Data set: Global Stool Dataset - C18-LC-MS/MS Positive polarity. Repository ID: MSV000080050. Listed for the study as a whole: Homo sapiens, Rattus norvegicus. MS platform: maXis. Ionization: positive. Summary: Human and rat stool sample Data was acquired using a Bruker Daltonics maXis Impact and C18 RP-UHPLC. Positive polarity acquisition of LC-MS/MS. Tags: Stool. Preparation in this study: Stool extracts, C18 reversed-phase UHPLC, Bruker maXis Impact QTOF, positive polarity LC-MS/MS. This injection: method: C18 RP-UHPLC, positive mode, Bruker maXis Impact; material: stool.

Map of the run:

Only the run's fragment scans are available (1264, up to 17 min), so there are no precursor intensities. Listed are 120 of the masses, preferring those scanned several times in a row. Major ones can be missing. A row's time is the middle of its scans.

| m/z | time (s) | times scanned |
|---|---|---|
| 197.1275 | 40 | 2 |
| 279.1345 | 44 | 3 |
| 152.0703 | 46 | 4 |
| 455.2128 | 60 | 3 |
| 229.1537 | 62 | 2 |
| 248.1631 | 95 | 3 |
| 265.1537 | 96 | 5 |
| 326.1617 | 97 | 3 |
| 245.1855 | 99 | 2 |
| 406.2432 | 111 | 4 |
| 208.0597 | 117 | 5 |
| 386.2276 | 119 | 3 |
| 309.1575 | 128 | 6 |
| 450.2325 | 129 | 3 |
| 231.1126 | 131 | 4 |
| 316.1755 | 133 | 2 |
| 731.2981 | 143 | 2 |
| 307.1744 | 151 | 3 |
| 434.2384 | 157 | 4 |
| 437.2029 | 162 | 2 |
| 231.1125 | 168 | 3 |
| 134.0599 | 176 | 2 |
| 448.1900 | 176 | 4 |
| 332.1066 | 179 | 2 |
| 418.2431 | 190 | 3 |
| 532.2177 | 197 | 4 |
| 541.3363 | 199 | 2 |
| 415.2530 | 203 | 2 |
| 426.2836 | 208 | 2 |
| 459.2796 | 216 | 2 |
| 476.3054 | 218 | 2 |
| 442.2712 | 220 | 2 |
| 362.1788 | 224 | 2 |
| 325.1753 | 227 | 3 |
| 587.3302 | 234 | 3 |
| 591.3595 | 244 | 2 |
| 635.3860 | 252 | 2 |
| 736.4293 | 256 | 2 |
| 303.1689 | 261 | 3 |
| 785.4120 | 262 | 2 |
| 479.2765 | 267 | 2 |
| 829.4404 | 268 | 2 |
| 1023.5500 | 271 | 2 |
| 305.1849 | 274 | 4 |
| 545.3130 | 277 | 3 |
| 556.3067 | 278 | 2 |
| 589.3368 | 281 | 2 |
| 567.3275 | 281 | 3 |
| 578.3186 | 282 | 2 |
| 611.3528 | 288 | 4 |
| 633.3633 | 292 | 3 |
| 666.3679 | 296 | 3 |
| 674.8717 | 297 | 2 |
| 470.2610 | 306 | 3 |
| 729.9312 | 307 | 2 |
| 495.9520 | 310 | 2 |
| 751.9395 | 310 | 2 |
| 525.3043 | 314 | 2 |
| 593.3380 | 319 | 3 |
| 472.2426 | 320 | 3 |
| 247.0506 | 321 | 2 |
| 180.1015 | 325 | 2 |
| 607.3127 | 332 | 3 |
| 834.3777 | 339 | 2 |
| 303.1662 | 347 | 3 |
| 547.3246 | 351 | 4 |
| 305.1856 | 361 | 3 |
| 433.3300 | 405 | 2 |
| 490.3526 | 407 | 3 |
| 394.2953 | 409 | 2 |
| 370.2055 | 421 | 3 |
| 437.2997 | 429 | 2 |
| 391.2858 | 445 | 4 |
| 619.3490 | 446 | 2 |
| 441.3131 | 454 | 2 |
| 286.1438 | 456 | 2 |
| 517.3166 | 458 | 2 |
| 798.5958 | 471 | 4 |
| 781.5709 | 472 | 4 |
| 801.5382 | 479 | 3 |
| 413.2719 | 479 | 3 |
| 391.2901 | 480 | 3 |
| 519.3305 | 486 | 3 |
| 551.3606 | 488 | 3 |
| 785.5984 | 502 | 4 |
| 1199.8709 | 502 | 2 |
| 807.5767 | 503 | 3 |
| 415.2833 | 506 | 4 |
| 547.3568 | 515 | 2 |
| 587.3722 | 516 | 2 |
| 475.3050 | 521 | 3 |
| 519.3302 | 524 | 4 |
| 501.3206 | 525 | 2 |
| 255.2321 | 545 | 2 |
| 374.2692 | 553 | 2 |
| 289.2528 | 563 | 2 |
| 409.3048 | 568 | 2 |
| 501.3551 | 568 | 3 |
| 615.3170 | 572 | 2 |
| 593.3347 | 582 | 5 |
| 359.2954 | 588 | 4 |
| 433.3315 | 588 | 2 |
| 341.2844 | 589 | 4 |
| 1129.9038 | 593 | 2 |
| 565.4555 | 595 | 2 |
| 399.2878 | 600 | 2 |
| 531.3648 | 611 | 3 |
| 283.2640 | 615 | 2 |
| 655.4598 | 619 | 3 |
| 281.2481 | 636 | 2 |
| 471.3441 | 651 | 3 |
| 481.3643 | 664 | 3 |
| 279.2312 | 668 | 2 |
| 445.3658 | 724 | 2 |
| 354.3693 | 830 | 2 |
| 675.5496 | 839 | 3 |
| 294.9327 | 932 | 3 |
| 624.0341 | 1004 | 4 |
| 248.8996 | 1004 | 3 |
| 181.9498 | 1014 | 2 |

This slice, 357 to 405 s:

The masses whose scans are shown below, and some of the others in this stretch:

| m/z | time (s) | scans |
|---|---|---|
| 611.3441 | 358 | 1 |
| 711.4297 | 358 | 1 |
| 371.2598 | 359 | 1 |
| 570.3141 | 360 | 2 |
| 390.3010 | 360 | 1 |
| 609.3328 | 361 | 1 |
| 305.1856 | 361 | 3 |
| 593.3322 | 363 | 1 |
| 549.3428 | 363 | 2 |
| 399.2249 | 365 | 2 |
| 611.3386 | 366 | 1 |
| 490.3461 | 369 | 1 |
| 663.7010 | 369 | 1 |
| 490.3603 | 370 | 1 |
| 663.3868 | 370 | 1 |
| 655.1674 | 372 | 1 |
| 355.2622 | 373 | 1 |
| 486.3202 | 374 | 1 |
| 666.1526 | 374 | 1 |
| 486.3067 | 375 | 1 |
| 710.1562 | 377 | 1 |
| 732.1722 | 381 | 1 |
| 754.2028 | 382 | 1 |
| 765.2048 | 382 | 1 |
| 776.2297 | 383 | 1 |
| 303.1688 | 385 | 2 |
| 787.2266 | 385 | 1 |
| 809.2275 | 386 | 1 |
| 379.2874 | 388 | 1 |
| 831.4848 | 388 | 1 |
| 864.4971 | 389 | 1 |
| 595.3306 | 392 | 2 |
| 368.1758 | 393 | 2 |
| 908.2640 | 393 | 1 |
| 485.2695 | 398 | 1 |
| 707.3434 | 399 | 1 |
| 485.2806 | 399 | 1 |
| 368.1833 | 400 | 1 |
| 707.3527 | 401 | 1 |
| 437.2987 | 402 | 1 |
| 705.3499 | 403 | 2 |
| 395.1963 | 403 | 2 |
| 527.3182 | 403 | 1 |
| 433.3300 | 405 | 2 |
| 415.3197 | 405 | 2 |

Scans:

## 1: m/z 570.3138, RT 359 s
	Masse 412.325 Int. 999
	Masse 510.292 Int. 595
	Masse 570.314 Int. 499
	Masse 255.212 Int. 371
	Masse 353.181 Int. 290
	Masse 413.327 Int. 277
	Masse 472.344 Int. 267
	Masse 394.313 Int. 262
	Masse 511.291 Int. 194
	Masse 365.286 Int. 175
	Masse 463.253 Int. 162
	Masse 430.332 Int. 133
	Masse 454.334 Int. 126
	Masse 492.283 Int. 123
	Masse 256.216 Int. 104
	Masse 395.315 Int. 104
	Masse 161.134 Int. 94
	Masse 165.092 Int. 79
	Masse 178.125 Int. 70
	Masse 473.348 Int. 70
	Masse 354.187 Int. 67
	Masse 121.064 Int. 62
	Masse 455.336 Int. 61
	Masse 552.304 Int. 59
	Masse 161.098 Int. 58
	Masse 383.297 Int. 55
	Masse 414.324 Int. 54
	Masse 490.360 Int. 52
C29H48NO8S+; most likely C29H47NO8S as [M+H]+. No structure assigned. Likely class: Steroids and steroid derivatives.

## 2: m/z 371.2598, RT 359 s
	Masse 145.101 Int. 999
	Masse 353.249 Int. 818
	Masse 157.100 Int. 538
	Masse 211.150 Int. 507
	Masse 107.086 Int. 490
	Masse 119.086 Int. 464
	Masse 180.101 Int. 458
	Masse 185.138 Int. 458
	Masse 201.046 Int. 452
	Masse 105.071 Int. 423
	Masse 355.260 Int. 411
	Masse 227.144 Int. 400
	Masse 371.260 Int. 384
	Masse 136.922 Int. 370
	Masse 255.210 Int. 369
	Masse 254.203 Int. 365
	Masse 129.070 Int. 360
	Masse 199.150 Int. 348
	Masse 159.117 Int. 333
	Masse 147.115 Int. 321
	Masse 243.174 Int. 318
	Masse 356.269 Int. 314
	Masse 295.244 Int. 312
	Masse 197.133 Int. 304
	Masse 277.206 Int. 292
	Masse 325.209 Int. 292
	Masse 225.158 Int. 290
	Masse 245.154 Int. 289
C24H35O3+; most likely C24H38O5 as [M+H-2H2O]+. No structure assigned.

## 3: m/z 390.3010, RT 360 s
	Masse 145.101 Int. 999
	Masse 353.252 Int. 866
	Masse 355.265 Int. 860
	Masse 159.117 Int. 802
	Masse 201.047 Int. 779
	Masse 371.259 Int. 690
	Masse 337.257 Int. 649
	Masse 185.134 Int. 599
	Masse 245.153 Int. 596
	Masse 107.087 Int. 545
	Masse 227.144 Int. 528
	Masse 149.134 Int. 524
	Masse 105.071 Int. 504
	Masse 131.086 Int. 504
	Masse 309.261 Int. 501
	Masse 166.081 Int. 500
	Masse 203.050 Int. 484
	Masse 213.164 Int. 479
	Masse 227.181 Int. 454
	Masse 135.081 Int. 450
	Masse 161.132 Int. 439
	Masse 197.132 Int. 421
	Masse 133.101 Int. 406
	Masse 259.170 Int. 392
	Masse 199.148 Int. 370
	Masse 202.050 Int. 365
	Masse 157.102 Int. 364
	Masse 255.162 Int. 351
Composition C24H40NO3+; not identified further.

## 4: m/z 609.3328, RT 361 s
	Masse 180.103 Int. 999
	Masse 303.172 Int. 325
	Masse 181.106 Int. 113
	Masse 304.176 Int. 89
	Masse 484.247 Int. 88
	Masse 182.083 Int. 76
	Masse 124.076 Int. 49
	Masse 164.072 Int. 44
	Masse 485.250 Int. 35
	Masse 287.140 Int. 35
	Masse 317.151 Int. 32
Ion formula probably C33H45N4O7+. A better scan would help confirm this.

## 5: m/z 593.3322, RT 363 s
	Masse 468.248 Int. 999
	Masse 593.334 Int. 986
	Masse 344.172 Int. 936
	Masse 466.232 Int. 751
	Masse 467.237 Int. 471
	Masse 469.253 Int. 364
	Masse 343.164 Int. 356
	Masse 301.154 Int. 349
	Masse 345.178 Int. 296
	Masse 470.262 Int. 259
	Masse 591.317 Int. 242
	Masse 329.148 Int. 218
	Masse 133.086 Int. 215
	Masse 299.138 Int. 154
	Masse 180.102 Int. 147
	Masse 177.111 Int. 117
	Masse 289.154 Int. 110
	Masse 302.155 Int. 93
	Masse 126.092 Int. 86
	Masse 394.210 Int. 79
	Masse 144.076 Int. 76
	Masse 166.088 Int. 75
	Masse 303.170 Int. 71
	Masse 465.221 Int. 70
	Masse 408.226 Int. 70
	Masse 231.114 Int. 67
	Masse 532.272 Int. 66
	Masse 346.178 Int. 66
C33H45N4O6+; most likely C33H44N4O6 as [M+H]+. No structure assigned. Likely class: Tetrapyrroles and derivatives. A better scan would help confirm this.

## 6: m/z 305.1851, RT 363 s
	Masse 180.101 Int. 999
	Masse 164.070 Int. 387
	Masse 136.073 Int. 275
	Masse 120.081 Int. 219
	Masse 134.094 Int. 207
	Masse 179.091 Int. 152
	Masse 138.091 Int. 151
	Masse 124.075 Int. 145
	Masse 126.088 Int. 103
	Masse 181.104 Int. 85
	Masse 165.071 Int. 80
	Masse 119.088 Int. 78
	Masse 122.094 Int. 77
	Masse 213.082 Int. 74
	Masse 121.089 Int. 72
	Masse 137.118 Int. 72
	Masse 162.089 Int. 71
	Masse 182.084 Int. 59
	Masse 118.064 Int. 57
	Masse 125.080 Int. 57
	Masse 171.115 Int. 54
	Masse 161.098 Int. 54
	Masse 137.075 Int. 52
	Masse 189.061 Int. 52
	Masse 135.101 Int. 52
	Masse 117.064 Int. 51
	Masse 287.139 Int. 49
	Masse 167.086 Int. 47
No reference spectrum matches. Ranked ion formulas (unconfirmed): C17H25N2O3+ 0.40. By mass alone: 135.101 C6H15O3+, 120.081 C8H10N+. Often a marker: 120.081 (phenylalanine immonium); isomers are possible.

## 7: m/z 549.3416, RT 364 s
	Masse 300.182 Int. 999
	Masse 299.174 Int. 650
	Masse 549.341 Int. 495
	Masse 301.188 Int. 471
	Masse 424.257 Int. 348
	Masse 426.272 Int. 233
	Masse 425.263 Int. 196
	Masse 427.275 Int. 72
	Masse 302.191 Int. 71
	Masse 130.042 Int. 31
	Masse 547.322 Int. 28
C32H45N4O4+; most likely C32H44N4O4 as [M+H]+. No structure assigned. Likely class: Tetrapyrroles and derivatives. A better scan would help confirm this.

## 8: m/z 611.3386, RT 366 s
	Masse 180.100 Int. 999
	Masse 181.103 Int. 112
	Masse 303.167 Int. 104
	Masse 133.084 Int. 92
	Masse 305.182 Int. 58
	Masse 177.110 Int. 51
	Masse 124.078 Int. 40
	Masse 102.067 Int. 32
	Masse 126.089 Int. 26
Ion formula probably C33H47N4O7+. Likely class: Tetrapyrroles and derivatives.

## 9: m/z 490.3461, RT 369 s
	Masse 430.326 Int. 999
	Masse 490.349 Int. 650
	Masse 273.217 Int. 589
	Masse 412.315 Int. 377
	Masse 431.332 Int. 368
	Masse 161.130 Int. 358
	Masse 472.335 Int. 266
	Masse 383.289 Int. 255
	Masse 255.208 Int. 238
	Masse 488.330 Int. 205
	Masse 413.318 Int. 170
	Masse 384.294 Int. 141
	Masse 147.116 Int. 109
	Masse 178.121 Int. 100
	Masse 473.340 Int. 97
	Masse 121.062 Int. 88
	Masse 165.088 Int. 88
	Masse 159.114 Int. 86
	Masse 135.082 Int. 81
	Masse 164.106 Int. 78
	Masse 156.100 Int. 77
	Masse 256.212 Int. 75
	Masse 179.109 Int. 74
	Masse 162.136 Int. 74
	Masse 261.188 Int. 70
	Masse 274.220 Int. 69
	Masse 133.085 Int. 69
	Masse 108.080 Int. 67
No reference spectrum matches. Formula: undetermined. Mass differences fit H2O to 472.335, C2H4O2 to 430.326.

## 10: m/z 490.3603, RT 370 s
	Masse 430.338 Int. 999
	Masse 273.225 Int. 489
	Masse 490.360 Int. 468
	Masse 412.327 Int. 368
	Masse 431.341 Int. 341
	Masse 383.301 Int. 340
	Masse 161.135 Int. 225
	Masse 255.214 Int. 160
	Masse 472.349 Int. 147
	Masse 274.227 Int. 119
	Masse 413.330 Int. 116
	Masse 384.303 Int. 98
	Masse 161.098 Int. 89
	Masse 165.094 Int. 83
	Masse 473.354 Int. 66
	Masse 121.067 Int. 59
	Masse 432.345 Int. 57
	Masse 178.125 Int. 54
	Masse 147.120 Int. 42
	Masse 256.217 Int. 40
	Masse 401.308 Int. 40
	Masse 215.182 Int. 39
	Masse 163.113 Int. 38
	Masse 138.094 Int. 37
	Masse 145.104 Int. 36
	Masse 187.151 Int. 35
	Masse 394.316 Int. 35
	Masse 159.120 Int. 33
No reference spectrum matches. Formula: undetermined. Mass differences fit H2O to 472.349, C2H4O2 to 430.338.

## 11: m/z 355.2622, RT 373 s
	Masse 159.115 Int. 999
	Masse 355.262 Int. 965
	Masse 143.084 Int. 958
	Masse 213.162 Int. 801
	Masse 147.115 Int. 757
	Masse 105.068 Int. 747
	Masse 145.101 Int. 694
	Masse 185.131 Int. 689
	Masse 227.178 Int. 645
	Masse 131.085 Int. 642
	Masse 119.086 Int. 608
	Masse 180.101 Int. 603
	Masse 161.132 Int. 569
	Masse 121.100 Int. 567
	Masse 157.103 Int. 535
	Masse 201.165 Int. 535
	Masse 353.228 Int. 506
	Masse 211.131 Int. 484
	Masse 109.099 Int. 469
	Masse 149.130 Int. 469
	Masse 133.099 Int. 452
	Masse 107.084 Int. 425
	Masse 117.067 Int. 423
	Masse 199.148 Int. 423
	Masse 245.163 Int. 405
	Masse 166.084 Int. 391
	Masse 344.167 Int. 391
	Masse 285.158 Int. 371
Composition C24H35O2+; not identified further. Much of the strong signal is not assigned to this ion.

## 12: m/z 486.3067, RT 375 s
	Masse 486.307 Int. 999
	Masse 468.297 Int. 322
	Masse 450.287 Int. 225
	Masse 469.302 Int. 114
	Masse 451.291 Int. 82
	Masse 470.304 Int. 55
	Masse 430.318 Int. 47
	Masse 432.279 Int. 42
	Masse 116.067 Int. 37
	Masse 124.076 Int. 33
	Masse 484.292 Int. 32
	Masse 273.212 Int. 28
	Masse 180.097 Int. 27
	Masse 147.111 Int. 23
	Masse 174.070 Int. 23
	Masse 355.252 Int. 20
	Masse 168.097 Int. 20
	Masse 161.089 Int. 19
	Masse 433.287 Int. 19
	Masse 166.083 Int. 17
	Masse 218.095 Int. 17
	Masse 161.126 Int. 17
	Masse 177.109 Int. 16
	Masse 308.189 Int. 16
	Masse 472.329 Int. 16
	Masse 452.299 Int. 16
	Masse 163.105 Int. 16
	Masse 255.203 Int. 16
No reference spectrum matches. Formula: undetermined. Mass differences fit H2O to 468.297, 2 H2O to 450.287.

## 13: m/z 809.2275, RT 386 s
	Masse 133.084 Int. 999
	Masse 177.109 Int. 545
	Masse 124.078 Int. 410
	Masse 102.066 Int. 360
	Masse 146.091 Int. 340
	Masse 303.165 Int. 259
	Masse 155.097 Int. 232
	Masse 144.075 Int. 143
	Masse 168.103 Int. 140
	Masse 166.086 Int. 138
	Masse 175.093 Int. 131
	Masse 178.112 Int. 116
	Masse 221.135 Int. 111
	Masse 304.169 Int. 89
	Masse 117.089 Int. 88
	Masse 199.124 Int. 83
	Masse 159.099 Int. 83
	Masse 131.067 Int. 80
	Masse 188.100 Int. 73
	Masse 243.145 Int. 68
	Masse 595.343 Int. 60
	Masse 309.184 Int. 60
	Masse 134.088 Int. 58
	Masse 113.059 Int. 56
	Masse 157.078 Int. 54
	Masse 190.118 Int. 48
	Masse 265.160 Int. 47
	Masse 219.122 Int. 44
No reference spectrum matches. Formula: undetermined. By mass alone: 146.091 C5H12N3O2+, 144.075 C5H10N3O2+.

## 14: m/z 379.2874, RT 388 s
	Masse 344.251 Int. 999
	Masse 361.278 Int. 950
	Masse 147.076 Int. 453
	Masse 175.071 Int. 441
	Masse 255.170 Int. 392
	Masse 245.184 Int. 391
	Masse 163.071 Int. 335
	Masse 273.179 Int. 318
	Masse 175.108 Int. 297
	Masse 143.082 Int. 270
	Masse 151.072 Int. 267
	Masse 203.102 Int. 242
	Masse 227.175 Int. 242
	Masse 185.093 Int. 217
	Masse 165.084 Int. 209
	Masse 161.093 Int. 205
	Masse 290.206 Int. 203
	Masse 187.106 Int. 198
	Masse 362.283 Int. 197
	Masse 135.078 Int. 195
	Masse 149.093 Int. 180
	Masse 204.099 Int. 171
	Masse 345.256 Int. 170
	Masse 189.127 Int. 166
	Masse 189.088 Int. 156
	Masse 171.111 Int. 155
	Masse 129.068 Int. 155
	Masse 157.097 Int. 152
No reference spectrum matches. Formula: undetermined. Mass differences fit H2O to 361.278, H2O + NH3 to 344.251.

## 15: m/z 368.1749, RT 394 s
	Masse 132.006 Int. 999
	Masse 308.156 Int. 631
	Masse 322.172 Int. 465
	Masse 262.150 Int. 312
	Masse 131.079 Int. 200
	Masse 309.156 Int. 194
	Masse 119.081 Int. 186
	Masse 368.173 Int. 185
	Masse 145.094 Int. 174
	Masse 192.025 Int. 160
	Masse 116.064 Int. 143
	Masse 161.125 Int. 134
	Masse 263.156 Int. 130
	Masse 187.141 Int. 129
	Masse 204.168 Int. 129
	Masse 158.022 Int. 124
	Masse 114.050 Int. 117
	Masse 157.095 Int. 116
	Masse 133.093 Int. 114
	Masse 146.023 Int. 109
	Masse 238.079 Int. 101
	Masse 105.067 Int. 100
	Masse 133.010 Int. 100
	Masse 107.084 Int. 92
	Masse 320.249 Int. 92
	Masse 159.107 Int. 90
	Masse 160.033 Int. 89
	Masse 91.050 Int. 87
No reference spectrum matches. Ranked ion formulas (unconfirmed): C16H26N5O3S+ 0.09. By mass alone: 119.081 C4H11N2O2+.

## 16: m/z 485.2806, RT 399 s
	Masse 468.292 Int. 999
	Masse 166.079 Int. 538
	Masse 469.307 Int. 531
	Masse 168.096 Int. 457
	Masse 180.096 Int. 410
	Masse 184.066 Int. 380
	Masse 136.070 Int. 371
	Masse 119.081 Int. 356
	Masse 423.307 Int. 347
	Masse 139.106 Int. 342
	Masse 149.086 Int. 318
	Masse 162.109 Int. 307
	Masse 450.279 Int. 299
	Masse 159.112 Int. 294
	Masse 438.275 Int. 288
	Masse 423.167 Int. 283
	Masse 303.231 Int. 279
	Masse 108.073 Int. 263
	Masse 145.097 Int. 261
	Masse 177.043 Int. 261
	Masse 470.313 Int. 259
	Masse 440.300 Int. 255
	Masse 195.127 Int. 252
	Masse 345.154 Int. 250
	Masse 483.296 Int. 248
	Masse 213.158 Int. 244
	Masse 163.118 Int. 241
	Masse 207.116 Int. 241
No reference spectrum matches. Formula: undetermined. By mass alone: 119.081 C4H11N2O2+.

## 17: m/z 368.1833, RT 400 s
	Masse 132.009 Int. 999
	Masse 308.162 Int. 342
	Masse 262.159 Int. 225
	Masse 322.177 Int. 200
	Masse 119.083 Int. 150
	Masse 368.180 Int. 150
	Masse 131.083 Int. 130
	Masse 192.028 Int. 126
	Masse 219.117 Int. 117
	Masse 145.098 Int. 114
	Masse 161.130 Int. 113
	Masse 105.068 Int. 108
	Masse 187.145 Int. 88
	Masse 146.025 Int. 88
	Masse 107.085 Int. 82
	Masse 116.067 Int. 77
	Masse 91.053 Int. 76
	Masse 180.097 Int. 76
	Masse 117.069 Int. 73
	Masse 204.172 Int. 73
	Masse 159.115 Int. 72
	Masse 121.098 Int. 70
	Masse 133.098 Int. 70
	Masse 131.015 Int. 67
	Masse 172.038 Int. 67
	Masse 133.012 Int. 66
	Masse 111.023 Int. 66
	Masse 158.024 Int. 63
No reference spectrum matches. Formula: undetermined. Mass differences fit CH2O2 to 322.177, C2H4O2 to 308.162.

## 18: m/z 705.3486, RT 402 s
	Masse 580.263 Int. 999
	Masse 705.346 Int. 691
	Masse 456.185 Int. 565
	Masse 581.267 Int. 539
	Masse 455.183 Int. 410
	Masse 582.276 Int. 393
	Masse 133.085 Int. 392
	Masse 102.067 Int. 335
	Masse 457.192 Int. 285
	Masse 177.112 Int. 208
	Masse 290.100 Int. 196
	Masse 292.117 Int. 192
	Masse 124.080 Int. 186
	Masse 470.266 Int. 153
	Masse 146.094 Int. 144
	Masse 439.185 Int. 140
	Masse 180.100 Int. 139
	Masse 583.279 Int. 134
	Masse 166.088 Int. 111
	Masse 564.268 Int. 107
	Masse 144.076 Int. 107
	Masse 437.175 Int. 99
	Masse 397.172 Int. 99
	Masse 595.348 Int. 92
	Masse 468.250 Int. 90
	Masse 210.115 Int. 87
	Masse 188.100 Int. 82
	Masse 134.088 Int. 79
Ion formula probably C38H49N4O9+. Another ion of the same compound would help confirm this.

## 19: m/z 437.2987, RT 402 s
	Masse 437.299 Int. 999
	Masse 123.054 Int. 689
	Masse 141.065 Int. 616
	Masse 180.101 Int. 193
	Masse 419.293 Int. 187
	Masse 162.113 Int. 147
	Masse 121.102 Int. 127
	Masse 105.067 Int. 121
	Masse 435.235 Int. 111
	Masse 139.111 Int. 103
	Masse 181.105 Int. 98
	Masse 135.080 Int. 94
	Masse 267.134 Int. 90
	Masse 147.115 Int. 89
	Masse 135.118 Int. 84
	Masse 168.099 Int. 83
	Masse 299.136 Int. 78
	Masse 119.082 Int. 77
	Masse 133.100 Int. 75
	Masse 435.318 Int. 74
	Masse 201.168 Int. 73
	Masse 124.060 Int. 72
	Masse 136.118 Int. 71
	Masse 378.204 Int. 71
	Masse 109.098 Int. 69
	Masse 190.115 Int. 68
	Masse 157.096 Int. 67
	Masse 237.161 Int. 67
Ion formula probably C24H41N2O5+. A better scan would help confirm this.

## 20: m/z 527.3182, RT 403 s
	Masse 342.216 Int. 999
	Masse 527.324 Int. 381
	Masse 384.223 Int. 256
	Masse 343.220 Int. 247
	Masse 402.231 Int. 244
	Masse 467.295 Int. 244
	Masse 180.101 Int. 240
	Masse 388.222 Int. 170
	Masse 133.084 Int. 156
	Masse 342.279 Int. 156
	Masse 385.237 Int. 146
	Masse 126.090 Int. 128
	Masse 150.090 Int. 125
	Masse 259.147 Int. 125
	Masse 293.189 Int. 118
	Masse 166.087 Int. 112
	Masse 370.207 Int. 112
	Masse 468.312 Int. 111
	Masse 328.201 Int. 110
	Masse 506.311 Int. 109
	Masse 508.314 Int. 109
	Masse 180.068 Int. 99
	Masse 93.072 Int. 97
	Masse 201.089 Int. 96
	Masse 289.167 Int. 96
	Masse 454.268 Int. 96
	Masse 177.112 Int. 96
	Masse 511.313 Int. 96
Ion formula probably C29H43N4O5+. A better scan would help confirm this.

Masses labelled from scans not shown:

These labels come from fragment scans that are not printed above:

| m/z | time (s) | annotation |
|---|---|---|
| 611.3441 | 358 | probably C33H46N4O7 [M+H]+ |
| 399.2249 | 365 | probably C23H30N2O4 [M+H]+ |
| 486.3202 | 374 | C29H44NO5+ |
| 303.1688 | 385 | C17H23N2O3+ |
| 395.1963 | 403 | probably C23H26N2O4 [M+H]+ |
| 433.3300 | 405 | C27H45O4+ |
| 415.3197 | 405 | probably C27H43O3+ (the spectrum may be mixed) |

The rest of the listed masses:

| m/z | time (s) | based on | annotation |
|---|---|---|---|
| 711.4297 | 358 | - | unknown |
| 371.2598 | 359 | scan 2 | probably C24H38O5 [M+H-2H2O]+ |
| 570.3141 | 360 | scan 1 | probably C29H47NO8S [M+H]+ |
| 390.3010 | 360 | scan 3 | probably C24H40NO3+ |
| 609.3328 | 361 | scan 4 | tentatively C33H45N4O7+ |
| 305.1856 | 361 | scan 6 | unknown |
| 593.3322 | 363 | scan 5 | probably C33H44N4O6 [M+H]+ |
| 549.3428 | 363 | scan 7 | probably C32H44N4O4 [M+H]+ |
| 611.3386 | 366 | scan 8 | tentatively C33H47N4O7+ |
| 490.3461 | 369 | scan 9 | unknown |
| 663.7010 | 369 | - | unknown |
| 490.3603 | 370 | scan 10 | unknown |
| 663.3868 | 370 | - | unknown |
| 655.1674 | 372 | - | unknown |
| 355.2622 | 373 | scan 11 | probably C24H35O2+ (the spectrum may be mixed) |
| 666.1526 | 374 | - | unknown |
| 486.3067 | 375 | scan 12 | unknown |
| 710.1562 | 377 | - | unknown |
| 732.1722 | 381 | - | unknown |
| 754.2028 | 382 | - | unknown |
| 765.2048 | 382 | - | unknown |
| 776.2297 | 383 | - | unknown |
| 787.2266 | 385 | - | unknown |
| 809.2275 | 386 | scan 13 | unknown |
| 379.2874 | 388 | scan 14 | unknown |
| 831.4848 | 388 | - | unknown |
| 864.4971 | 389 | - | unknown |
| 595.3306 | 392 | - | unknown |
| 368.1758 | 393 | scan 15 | unknown |
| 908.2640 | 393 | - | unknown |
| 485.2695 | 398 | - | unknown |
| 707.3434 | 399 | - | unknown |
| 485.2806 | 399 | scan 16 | unknown |
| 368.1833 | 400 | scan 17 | unknown |
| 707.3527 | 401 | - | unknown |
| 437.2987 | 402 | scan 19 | tentatively C24H41N2O5+ |
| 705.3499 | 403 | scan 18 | tentatively C38H49N4O9+ |
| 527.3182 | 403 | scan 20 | tentatively C29H43N4O5+ |